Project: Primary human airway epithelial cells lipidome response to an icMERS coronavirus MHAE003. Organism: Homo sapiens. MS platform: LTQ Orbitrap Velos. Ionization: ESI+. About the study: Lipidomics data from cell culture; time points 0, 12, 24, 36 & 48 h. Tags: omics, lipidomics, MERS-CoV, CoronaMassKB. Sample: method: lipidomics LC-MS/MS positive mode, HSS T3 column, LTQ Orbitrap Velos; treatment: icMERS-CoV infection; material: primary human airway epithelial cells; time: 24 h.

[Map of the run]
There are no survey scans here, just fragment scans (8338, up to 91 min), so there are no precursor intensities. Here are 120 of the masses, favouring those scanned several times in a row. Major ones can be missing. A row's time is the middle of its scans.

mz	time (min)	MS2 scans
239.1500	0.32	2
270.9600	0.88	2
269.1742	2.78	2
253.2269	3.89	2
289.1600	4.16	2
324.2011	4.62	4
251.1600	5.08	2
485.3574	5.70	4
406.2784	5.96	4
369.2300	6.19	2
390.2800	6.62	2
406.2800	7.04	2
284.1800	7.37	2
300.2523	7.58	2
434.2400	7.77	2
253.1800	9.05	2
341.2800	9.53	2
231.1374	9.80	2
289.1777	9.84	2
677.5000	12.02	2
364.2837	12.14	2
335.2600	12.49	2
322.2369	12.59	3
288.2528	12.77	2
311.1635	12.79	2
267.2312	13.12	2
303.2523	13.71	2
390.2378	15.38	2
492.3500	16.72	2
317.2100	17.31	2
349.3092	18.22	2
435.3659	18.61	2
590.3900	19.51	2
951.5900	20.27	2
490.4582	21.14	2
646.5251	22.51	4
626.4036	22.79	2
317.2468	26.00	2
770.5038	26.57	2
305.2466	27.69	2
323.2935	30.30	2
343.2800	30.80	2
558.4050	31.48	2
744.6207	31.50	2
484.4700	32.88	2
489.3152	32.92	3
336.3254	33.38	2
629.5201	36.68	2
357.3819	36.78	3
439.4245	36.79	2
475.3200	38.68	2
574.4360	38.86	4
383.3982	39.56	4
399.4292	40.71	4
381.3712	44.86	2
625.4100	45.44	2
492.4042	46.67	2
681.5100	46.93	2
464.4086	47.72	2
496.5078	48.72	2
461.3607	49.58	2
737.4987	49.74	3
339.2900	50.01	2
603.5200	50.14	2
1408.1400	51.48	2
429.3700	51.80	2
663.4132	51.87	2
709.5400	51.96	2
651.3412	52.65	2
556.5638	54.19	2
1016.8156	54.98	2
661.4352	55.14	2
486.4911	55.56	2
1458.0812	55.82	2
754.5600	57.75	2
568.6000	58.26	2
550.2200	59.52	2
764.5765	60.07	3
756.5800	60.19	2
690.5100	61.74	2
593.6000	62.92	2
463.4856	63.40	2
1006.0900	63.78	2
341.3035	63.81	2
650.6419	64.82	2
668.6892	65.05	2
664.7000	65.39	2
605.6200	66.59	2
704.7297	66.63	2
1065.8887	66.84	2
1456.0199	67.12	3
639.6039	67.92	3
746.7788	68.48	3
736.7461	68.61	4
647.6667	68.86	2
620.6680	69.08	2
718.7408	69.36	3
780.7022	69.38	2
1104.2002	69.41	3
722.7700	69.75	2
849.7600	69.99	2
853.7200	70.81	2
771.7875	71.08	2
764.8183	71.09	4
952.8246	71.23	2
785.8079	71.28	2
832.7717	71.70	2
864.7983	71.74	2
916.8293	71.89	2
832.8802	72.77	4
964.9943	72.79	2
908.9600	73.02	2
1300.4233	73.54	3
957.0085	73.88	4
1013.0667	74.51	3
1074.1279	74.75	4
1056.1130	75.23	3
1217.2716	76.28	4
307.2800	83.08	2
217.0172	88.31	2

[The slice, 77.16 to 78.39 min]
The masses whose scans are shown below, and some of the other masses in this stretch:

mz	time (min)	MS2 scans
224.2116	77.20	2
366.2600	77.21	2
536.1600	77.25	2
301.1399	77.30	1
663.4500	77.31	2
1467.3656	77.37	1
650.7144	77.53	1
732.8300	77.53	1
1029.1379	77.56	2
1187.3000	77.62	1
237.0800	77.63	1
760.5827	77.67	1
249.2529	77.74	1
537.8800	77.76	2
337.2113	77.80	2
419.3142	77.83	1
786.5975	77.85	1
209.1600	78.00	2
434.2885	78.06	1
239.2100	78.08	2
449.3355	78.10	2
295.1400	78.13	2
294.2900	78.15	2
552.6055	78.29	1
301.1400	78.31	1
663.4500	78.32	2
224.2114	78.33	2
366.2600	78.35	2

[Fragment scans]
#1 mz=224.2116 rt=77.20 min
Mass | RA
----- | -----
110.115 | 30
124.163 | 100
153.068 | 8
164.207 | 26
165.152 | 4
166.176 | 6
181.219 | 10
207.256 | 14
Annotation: Ion formula C13H26N3+; adduct and structure open. A better scan would help confirm this. Some main peaks are unassigned, so the spectrum may be mixed.

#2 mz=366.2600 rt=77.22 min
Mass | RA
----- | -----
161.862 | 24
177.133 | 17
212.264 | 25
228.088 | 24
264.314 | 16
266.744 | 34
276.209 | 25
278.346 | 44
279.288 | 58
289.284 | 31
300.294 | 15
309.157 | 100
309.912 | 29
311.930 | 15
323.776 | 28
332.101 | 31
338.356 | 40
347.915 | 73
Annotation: Ion formula probably C21H36NO4+. A better scan would help confirm this. Some main peaks are unassigned, so the spectrum may be mixed.

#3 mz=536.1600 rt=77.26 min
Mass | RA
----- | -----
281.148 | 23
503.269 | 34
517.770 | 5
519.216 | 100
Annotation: Likely siloxane background ion. A better scan would help confirm this. Confidence 0.93.

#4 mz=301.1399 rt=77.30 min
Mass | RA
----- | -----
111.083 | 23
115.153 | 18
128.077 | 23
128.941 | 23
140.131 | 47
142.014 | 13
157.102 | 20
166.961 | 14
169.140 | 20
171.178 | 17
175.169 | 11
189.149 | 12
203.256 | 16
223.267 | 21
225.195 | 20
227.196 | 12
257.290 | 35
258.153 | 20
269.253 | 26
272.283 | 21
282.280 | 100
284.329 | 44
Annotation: By mass alone: 157.102 C12H13+, 142.014 C5H4NO4+.

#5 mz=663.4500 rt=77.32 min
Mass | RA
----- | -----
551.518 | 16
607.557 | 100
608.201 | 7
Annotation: Ion formula C42H64O4P+; adduct and structure open. A better scan would help confirm this. Some main peaks are unassigned, so the spectrum may be mixed.

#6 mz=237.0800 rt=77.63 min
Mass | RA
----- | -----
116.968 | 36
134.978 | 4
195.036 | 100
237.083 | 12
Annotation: Likely inorganic or metal-containing ion. Confidence 0.93.

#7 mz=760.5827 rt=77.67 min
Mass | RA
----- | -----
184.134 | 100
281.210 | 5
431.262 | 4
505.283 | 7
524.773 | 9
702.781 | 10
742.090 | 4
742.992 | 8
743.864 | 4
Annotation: Ion formula C42H83NO8P+; adduct and structure open. A better scan would help confirm this.

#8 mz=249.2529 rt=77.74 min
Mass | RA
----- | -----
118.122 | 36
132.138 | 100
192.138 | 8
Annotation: By mass alone: 132.138 C7H18NO+, 118.122 C6H16NO+.

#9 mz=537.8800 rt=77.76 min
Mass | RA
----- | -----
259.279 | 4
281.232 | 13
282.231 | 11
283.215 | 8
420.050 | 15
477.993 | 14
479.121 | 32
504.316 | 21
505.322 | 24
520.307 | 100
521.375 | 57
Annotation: Likely inorganic or metal-containing ion. A better scan would help confirm this. Confidence 0.78.

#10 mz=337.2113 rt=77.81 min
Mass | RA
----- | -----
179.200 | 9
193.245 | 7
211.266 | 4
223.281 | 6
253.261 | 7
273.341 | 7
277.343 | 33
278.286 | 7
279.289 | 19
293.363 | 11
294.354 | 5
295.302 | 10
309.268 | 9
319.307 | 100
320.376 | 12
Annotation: Ion formula probably C18H29N2O4+. A better scan would help confirm this. Some main peaks are unassigned, so the spectrum may be mixed.

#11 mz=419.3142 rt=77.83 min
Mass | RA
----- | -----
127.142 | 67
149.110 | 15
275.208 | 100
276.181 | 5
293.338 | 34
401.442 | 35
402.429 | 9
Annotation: Ion formula probably C26H43O4+. A better scan would help confirm this. Some main peaks are unassigned, so the spectrum may be mixed.

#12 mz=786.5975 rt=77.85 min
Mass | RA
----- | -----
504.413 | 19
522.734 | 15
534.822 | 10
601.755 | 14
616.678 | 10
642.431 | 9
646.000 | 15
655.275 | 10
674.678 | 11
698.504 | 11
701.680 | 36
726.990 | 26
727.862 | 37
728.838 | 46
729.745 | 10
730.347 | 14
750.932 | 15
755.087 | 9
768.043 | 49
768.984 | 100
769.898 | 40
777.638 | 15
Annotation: Ion formula probably C44H85NO8P+.

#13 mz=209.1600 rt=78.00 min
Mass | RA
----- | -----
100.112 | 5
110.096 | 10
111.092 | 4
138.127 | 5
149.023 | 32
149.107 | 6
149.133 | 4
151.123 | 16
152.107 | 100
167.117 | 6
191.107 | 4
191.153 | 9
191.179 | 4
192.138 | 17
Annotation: Not annotated.

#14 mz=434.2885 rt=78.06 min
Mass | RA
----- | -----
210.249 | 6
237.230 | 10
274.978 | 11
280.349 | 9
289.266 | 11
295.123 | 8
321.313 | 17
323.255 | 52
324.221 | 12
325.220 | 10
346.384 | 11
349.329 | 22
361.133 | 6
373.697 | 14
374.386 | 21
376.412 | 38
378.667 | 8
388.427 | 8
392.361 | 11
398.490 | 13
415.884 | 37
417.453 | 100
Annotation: Ion formula probably C25H40NO5+. Some main peaks are unassigned, so the spectrum may be mixed.

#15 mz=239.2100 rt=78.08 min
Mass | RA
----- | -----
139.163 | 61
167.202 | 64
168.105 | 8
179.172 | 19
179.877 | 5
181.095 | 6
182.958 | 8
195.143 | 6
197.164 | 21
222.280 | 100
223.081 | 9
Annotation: Mass differences fit C3H6 to 197.164. Ion formula C14H27N2O+; adduct and structure open. A better scan would help confirm this. Some main peaks are unassigned, so the spectrum may be mixed.

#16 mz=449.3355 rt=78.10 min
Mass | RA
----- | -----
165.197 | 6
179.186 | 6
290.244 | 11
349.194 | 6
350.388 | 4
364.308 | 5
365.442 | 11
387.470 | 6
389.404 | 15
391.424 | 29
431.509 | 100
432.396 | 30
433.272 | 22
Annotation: Ion formula probably C26H45N2O4+. A better scan would help confirm this. Some main peaks are unassigned, so the spectrum may be mixed.

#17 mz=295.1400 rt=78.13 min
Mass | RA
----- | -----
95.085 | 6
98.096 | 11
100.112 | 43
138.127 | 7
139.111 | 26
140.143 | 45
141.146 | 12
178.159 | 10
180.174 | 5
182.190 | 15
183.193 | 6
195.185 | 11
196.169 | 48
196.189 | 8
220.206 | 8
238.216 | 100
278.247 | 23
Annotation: By mass alone: 140.143 C9H18N+, 138.127 C9H16N+, 100.112 C6H14N+, 98.096 C6H12N+, 95.085 C7H11+.

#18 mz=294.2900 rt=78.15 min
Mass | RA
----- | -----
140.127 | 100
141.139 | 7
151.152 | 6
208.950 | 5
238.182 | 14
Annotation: Ion formula C18H36N3+; adduct and structure open. A better scan would help confirm this. Some main peaks are unassigned, so the spectrum may be mixed.

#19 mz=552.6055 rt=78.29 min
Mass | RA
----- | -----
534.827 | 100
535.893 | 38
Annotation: Ion formula probably C37H78NO+. A better scan would help confirm this.

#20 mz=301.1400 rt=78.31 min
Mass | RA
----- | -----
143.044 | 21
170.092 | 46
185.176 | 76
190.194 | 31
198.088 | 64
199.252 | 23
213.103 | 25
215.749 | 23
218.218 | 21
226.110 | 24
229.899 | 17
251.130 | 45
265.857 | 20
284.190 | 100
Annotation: Mass differences fit C2H5NO2 to 226.110. By mass alone: 143.044 C5H7N2O3+.

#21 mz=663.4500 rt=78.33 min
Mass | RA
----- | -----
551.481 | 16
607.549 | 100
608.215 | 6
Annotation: Ion formula C42H64O4P+; adduct and structure open. A better scan would help confirm this. Some main peaks are unassigned, so the spectrum may be mixed.

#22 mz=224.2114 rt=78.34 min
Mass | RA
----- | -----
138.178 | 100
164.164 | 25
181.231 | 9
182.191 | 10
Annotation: Ion formula C13H26N3+; adduct and structure open. A better scan would help confirm this. Some main peaks are unassigned, so the spectrum may be mixed.

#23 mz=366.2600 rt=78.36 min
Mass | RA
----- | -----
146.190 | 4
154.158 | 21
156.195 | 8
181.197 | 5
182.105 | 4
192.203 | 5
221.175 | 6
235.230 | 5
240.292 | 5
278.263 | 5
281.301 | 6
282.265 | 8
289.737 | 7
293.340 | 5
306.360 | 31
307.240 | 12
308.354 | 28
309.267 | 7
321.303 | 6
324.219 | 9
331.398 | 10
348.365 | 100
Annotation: Ion formula probably C21H36NO4+. A better scan would help confirm this.

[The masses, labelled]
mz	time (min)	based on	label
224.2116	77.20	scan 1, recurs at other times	probably C13H26N3+ (the spectrum may be mixed) (perhaps background, or a peak's tail)
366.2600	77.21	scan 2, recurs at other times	tentatively C21H36NO4+ (the spectrum may be mixed) (perhaps background, or a peak's tail)
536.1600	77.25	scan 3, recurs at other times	probably a siloxane background ion (perhaps background, or a peak's tail)
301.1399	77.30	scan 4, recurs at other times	unknown (perhaps background, or a peak's tail)
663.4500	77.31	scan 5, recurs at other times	probably C42H64O4P+ (the spectrum may be mixed) (perhaps background, or a peak's tail)
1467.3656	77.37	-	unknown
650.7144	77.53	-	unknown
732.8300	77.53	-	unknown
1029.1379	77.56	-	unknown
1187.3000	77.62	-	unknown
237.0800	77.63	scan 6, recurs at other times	probably an inorganic or metal-containing ion (perhaps background, or a peak's tail)
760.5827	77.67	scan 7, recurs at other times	probably C42H83NO8P+ (perhaps background, or a peak's tail)
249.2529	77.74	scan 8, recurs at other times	unknown (perhaps background, or a peak's tail)
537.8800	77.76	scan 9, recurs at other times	probably an inorganic or metal-containing ion (perhaps background, or a peak's tail)
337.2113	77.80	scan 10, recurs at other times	tentatively C18H29N2O4+ (the spectrum may be mixed) (perhaps background, or a peak's tail)
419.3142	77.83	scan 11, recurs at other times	tentatively C26H43O4+ (the spectrum may be mixed) (perhaps background, or a peak's tail)
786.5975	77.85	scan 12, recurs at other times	tentatively C44H85NO8P+ (perhaps background, or a peak's tail)
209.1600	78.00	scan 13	unknown
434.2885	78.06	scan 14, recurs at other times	tentatively C25H40NO5+ (the spectrum may be mixed) (perhaps background, or a peak's tail)
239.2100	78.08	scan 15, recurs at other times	probably C14H27N2O+ (the spectrum may be mixed) (perhaps background, or a peak's tail)
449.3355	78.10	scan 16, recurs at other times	tentatively C26H45N2O4+ (the spectrum may be mixed) (perhaps background, or a peak's tail)
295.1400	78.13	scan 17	unknown
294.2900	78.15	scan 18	probably C18H36N3+ (the spectrum may be mixed)
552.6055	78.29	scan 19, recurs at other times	tentatively C37H78NO+ (perhaps background, or a peak's tail)
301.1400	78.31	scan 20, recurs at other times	unknown (perhaps background, or a peak's tail)
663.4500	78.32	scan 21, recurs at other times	probably C42H64O4P+ (the spectrum may be mixed) (perhaps background, or a peak's tail)
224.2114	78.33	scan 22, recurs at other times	probably C13H26N3+ (the spectrum may be mixed) (perhaps background, or a peak's tail)
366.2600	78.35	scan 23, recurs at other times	tentatively C21H36NO4+ (perhaps background, or a peak's tail)